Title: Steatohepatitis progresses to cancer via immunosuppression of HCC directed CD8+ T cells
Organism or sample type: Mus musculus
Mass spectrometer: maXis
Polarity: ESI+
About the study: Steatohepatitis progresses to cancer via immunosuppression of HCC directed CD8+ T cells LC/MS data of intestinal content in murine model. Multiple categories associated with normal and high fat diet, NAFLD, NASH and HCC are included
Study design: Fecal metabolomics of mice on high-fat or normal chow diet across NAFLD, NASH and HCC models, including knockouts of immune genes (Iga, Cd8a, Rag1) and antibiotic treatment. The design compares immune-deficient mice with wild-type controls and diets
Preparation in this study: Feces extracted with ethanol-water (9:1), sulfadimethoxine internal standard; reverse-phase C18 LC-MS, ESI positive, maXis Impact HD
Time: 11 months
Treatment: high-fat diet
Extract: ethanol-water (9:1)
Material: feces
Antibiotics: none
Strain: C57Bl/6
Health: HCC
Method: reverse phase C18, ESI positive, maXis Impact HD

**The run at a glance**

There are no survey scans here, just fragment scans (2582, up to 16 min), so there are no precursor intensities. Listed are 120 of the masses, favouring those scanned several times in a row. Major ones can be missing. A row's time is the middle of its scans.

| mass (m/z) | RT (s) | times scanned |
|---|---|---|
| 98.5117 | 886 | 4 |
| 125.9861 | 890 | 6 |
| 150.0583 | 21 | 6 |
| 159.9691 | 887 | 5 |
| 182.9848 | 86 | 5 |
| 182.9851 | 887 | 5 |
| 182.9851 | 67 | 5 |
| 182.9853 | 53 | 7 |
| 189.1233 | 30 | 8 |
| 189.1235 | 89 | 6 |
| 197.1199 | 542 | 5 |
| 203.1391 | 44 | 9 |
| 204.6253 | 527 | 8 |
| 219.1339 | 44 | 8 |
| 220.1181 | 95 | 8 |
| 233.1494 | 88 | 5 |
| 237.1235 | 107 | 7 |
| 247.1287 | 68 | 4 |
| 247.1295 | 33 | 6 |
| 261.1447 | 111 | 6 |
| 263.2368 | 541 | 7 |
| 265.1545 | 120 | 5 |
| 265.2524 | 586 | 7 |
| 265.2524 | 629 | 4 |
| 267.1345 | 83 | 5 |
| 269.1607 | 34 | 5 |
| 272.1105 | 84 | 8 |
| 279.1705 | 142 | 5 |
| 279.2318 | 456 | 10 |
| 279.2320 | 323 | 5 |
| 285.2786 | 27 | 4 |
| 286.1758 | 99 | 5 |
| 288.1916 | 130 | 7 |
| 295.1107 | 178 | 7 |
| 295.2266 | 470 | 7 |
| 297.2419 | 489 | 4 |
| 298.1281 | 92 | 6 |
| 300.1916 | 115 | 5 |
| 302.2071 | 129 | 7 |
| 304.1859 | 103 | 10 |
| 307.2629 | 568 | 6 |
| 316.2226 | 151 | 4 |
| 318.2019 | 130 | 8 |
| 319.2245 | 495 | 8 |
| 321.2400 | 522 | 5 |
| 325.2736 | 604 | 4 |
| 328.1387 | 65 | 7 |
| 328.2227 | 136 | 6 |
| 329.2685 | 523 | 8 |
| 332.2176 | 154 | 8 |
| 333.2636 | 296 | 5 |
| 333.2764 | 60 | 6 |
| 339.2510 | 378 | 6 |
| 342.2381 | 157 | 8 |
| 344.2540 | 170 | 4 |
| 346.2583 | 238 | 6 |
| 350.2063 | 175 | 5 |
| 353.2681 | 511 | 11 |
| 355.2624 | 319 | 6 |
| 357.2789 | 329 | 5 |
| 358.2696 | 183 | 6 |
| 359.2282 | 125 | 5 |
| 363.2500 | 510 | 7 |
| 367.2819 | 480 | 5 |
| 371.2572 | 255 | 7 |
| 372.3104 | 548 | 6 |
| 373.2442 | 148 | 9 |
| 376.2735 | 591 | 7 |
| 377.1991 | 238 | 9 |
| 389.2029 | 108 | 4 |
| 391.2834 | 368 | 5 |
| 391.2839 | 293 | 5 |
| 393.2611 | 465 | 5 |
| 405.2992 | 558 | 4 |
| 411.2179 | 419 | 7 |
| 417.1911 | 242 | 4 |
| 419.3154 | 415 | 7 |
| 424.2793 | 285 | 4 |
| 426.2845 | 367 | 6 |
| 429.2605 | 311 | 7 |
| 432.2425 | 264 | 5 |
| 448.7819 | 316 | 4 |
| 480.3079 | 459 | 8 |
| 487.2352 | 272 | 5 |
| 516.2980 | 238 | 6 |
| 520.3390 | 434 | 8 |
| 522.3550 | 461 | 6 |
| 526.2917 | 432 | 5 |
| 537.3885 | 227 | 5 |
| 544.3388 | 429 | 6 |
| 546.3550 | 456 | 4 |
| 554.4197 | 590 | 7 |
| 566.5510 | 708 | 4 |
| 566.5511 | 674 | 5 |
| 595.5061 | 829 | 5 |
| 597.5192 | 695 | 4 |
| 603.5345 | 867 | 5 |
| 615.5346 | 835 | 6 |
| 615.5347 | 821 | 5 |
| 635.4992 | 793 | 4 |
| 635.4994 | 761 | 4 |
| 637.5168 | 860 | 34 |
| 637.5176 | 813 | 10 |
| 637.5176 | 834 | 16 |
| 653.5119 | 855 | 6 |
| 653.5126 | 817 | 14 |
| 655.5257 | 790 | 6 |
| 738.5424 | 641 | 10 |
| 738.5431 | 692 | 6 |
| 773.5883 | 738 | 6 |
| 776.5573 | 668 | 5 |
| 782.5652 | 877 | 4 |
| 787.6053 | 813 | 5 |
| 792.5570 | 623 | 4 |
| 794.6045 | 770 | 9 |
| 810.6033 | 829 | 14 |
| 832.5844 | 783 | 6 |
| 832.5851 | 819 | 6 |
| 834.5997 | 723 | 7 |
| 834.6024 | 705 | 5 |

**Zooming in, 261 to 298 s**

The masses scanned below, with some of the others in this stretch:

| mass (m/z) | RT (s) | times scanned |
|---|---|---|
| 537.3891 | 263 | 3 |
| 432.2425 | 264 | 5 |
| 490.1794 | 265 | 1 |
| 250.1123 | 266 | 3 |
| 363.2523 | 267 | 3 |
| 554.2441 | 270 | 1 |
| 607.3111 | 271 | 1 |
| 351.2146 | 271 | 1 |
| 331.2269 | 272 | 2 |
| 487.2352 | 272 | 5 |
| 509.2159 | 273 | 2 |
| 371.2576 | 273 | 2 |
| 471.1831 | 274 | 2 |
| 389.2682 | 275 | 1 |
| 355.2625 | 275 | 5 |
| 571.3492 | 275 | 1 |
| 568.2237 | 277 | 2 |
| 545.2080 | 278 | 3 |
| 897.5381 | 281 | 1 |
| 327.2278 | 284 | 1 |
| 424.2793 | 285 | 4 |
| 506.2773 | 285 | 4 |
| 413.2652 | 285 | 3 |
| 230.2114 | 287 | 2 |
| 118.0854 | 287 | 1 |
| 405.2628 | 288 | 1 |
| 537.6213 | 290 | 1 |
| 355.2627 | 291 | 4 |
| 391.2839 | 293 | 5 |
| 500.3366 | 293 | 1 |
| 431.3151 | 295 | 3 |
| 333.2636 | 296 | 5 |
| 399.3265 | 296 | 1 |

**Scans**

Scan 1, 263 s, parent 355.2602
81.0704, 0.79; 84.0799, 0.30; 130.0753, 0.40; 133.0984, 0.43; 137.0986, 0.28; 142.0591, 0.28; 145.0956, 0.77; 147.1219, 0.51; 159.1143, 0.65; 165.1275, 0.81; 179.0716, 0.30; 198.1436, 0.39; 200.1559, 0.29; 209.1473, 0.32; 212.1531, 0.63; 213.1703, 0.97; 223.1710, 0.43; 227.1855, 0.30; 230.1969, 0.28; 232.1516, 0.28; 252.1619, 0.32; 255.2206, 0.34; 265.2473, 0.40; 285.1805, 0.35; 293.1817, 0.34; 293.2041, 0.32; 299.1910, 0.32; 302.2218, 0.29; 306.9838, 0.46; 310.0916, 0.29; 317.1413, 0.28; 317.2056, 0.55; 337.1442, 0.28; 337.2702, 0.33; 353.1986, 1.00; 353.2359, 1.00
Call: Fragments with one fitting formula: 165.1275 C11H17O+, 81.0704 C6H9+.

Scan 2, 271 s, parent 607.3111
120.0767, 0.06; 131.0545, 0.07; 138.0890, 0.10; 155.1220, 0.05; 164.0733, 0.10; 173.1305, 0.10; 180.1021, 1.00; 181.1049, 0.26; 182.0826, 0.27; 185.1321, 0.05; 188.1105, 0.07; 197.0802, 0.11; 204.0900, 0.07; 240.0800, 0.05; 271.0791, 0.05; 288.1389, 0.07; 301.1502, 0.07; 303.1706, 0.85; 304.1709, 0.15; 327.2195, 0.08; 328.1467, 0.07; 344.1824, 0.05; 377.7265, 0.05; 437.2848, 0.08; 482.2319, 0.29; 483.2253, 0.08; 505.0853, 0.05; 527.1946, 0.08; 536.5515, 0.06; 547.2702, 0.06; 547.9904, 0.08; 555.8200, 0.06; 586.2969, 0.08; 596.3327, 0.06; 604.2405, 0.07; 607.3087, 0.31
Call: Tentative composition C33H43N4O7+. Likely class: Tetrapyrroles and derivatives.
Peak assignments:
120.0767: C3H10N3O2+
138.0890: C6H10N4+•
180.1021: C10H14NO2+
185.1321: C14H17+
197.0802: C10H13O4+
240.0800: C18H10N+
288.1389: C20H18NO+
301.1502: C12H21N4O5+
303.1706: C17H23N2O3+
482.2319: C31H32NO4+
607.3087: precursor

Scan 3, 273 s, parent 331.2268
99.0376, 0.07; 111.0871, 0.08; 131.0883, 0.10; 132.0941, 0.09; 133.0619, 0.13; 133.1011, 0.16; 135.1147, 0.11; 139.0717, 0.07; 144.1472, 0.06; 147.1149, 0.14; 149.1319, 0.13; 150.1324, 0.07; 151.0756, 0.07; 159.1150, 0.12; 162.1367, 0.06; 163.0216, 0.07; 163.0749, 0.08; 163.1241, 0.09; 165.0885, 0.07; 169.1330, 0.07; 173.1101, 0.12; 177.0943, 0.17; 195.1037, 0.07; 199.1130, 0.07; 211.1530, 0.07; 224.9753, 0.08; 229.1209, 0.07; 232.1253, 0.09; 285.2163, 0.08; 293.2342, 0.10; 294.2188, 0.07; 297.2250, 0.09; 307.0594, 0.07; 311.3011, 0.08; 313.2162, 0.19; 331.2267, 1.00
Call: Composition C21H31O3+; not identified further.

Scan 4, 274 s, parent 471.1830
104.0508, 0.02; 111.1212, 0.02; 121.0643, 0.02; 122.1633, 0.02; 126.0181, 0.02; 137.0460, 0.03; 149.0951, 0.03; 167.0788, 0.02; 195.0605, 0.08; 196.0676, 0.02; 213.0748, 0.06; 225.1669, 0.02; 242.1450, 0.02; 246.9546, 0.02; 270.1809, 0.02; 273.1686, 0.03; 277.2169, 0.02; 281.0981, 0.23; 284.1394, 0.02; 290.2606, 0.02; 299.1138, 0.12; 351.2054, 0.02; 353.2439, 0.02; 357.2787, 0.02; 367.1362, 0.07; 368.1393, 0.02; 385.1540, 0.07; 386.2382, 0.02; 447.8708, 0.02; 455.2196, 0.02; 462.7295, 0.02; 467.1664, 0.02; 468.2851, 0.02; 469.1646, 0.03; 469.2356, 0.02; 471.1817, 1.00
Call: Fragments with one fitting formula: 137.0460 C5H5N4O+, 126.0181 C5H4NO3+.

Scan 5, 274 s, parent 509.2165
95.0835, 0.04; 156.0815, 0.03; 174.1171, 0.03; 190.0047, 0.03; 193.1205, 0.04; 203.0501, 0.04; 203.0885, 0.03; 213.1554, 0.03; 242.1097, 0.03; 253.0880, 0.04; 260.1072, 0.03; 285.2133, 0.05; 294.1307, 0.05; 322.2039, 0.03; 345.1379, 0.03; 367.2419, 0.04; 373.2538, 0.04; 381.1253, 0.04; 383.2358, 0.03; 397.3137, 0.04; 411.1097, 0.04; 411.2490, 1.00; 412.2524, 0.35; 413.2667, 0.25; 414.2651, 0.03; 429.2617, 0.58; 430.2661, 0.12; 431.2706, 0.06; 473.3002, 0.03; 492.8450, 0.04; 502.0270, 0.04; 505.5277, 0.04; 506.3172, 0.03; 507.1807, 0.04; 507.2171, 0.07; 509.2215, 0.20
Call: C24H38NaO8S+; most likely C24H38O8S as [M+Na]+. No structure assigned. Likely class: Steroids and steroid derivatives.
Peak assignments:
193.1205: C10H18NaO2+
203.0501: C10H12NaOS+
411.2490: C24H36NaO4+ loss of H2O4S
413.2667: C24H38NaO4+ loss of O4S
429.2617: C24H38NaO5+ loss of SO3
Possible structures for C24H38O8S [M+Na]+ (probability):
CC(CCC(=O)O)C1CCC2C3C(O)CC4CC(OS(=O)(=O)O)CCC4(C)C3CC(=O)C12C (in silico): 0.13
CC(CCC(=O)O)C1CCC2C3C(OS(=O)(=O)O)CC4CC(=O)CCC4(C)C3CC(O)C12C: 0.13
CC(CCC(=O)O)C1CCC2C3C(=O)CC4CC(O)CCC4(C)C3CC(OS(=O)(=O)O)C12C (in silico): 0.03
something else: 0.71

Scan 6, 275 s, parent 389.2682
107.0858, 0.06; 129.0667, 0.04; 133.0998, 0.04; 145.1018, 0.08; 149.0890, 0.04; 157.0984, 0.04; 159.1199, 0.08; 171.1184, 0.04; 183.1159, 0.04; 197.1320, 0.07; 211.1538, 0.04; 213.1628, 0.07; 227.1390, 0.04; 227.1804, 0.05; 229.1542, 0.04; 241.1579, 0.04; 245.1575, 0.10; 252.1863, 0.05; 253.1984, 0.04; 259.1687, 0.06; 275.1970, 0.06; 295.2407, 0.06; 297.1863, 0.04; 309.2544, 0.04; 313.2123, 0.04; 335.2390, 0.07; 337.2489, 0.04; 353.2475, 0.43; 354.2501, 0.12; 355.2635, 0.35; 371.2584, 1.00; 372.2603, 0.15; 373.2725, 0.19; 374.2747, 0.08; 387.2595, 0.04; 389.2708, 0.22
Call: Composition C24H37O4+; not identified further. Likely class: Steroids and steroid derivatives.
Peak assignments:
107.0858: C8H11+
145.1018: C11H13+
183.1159: C14H15+
197.1320: C15H17+
213.1628: C16H21+
259.1687: C17H23O2+
295.2407: C22H31+ loss of C2H6O4
353.2475: C24H33O2+ loss of 2 H2O
371.2584: C24H35O3+ loss of H2O
389.2708: precursor

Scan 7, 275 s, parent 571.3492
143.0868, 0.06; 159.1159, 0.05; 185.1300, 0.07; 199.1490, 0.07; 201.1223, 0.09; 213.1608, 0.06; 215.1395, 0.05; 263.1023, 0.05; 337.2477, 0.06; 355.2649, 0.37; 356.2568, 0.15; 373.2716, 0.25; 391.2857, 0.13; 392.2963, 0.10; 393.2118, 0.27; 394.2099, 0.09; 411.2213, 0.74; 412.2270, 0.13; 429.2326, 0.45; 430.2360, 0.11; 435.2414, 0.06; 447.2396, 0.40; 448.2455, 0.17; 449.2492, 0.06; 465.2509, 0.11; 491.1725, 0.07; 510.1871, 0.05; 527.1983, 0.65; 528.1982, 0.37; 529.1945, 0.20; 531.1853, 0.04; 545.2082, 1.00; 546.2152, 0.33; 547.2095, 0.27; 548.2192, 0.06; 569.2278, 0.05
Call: Tentative composition C30H51O10+. This scan alone may not settle the call. Some main peaks are unassigned, so the spectrum may be mixed.

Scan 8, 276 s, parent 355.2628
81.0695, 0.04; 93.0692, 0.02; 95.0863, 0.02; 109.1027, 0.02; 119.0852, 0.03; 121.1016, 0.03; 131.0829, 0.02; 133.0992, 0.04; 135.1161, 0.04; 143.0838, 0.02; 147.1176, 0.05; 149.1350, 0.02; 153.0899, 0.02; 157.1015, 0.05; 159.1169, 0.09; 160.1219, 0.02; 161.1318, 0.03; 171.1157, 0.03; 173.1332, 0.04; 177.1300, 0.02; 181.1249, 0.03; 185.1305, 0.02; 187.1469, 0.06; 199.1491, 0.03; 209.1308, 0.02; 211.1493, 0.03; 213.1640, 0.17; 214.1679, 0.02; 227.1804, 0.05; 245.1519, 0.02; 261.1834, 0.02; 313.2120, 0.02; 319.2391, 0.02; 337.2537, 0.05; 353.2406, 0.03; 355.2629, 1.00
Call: Composition C24H35O2+; not identified further.
Peak assignments:
81.0695: C6H9+
93.0692: C7H9+
95.0863: C7H11+
119.0852: C9H11+
121.1016: C9H13+
135.1161: C10H15+
147.1176: C11H15+
153.0899: C9H13O2+
157.1015: C12H13+
159.1169: C12H15+
161.1318: C12H17+
171.1157: C13H15+
173.1332: C13H17+
213.1640: C16H21+
337.2537: C24H33O+ loss of H2O
355.2629: precursor

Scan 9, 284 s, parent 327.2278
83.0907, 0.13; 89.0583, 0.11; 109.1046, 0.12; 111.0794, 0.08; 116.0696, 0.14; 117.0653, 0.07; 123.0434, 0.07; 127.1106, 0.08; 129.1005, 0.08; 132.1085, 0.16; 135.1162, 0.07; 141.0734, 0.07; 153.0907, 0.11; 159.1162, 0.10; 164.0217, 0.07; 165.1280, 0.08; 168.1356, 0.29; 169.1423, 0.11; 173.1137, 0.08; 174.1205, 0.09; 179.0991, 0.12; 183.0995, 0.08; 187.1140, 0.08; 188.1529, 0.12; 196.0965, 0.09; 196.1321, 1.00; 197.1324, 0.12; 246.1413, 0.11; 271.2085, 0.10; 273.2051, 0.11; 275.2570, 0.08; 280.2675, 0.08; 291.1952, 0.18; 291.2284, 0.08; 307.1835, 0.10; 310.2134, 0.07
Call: C17H31N2O4+; most likely C17H30N2O4 as [M+H]+. No structure assigned. This scan alone may not settle the call.
Peak assignments:
111.0794: C7H11O+
116.0696: C5H10NO2+
117.0653: C4H9N2O2+
123.0434: C7H7O2+
135.1162: C10H15+
153.0907: C9H13O2+
159.1162: C12H15+
165.1280: C11H17O+
196.0965: C10H14NO3+
196.1321: C11H18NO2+
197.1324: C15H17+
273.2051: C15H29O4+ loss of C2H2N2

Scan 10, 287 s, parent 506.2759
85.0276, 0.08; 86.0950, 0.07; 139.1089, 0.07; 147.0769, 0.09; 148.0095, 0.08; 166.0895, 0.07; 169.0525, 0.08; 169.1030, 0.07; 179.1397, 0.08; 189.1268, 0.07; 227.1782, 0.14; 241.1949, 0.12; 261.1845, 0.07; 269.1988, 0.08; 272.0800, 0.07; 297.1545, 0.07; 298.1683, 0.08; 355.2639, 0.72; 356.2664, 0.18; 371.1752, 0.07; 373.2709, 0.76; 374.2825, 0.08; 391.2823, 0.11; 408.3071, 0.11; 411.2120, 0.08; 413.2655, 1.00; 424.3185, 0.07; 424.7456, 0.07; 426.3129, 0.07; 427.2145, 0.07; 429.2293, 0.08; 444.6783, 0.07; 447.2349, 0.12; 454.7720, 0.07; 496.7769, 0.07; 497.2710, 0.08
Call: Composition C24H44NO8S+; not identified further. This scan alone may not settle the call. Some main peaks are unassigned, so the spectrum may be mixed.

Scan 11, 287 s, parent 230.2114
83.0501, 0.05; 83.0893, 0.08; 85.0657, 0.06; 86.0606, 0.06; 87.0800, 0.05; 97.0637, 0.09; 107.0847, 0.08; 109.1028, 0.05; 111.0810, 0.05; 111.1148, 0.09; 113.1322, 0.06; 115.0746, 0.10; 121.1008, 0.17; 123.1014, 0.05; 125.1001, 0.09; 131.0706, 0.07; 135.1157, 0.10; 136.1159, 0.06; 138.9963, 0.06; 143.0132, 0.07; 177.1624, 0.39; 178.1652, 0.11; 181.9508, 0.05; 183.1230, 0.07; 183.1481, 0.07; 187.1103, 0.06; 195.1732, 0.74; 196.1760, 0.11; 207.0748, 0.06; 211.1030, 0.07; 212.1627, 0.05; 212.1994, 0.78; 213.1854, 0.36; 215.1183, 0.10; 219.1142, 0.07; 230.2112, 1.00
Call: Composition C13H28NO2+; not identified further.

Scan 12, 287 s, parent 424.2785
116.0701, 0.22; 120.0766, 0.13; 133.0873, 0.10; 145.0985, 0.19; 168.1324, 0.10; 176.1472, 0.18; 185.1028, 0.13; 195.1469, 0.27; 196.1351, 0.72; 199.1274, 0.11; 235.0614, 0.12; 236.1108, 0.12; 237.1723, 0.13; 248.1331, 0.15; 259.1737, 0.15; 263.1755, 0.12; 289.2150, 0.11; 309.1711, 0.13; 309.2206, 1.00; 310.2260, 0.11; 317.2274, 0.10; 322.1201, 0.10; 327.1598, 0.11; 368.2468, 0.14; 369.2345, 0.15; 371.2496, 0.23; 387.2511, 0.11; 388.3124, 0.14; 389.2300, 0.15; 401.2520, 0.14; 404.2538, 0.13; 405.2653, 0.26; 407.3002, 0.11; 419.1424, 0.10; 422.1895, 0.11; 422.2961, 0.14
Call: Tentative composition C22H38N3O5+. This scan alone may not settle the call.

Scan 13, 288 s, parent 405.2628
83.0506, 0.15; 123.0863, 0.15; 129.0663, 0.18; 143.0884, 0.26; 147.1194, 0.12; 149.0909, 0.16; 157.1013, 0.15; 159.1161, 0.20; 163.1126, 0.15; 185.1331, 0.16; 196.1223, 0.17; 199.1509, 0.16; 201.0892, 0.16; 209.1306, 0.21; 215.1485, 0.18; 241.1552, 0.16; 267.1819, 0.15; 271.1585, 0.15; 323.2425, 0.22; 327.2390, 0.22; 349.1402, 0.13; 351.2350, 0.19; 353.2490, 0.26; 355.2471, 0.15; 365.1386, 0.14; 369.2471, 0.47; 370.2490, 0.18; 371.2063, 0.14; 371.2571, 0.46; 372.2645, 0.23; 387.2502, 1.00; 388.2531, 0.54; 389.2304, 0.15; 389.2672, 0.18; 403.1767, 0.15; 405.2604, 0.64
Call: Fragments with one fitting formula: 159.1161 C12H15+, 157.1013 C12H13+, 129.0663 C5H9N2O2+.

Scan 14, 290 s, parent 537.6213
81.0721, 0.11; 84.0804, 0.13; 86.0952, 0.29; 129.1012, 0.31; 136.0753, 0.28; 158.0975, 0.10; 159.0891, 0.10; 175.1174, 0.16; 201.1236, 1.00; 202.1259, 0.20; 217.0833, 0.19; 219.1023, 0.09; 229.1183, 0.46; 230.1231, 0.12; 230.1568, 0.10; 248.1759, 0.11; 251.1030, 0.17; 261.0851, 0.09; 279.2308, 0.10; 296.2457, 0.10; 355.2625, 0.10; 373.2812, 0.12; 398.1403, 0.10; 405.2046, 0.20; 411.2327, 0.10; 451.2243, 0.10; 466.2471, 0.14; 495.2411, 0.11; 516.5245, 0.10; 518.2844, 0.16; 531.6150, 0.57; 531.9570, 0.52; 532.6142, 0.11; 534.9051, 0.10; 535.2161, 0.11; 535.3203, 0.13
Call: Fragments with one fitting formula: 136.0753 C8H10NO+, 84.0804 C5H10N+. Often a marker: 136.0753 (tyrosine immonium); isomers are possible.

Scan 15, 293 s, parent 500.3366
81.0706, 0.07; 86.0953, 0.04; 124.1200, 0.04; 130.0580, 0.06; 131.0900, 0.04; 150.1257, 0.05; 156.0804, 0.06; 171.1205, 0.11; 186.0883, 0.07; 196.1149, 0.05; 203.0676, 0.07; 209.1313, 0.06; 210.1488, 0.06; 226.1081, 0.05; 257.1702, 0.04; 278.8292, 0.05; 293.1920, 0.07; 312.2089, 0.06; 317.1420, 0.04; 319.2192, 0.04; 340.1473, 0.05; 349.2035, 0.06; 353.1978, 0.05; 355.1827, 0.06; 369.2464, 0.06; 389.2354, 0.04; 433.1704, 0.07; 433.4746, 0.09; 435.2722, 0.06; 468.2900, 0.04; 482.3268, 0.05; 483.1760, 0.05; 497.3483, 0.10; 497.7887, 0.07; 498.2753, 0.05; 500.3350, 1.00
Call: Tentative composition C30H46NO5+.

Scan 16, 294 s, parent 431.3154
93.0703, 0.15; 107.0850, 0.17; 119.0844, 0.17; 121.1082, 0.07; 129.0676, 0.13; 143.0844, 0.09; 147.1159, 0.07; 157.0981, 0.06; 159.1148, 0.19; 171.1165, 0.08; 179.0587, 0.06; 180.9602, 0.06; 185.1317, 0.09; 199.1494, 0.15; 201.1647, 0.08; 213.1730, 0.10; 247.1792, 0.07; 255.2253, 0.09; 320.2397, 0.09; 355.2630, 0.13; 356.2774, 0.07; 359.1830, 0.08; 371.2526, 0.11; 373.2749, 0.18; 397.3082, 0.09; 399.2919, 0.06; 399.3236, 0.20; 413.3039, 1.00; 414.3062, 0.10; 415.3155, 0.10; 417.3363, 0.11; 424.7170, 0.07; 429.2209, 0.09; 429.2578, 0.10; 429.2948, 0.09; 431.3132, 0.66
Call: Composition C27H43O4+; not identified further.
Peak assignments:
93.0703: C7H9+
107.0850: C8H11+
119.0844: C9H11+
143.0844: C11H11+
147.1159: C11H15+
171.1165: C13H15+
185.1317: C14H17+
355.2630: C24H35O2+ loss of C3H8O2
373.2749: C24H37O3+ loss of C3H6O
413.3039: C27H41O3+ loss of H2O
431.3132: precursor

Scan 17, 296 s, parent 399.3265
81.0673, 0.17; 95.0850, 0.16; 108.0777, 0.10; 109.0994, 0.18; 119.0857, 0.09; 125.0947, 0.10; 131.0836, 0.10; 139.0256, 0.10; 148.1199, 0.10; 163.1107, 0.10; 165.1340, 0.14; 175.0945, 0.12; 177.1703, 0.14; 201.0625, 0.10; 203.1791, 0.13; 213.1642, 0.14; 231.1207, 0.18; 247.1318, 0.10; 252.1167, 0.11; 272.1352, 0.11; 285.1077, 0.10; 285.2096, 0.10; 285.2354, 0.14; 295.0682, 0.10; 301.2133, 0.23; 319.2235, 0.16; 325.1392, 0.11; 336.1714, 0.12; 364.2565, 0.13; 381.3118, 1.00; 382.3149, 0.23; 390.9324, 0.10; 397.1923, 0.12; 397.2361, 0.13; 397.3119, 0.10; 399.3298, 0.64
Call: Fragments with one fitting formula: 119.0857 C9H11+, 95.0850 C7H11+.

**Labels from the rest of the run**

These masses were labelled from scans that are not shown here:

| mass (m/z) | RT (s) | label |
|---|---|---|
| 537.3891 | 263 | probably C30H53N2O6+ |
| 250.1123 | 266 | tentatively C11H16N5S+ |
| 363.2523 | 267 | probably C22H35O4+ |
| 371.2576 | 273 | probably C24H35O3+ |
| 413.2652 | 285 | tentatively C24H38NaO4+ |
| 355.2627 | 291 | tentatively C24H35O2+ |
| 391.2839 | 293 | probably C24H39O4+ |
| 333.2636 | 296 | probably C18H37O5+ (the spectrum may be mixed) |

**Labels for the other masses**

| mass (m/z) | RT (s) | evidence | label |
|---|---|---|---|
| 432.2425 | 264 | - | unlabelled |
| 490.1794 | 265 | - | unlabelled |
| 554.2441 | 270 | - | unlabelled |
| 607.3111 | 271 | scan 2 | tentatively C33H43N4O7+ |
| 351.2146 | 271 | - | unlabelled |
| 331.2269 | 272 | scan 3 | probably C21H31O3+ |
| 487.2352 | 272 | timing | probably [M+H]+ of the molecule that gives 509.2159 (C24H38O8S) |
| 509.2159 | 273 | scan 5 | probably C24H38O8S [M+Na]+ |
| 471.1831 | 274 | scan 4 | unlabelled |
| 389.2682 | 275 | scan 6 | C24H37O4+ |
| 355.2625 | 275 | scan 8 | C24H35O2+ |
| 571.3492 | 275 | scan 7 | tentatively C30H51O10+ (the spectrum may be mixed) |
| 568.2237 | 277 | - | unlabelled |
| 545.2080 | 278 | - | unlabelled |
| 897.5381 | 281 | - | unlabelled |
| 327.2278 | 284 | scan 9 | probably C17H30N2O4 [M+H]+ |
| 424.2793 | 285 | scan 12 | tentatively C22H38N3O5+ |
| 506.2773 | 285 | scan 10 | probably C24H44NO8S+ (the spectrum may be mixed) |
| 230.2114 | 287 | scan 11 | probably C13H28NO2+ |
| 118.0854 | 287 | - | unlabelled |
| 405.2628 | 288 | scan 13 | unlabelled |
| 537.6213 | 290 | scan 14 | unlabelled |
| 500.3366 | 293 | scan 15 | tentatively C30H46NO5+ |
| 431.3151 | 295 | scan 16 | C27H43O4+ |
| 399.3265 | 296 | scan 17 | unlabelled |

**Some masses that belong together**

- At 273 s, 2 masses probably come from one molecule, C24H38O8S: 509.2159 [M+Na]+ and 487.2352 [M+H]+.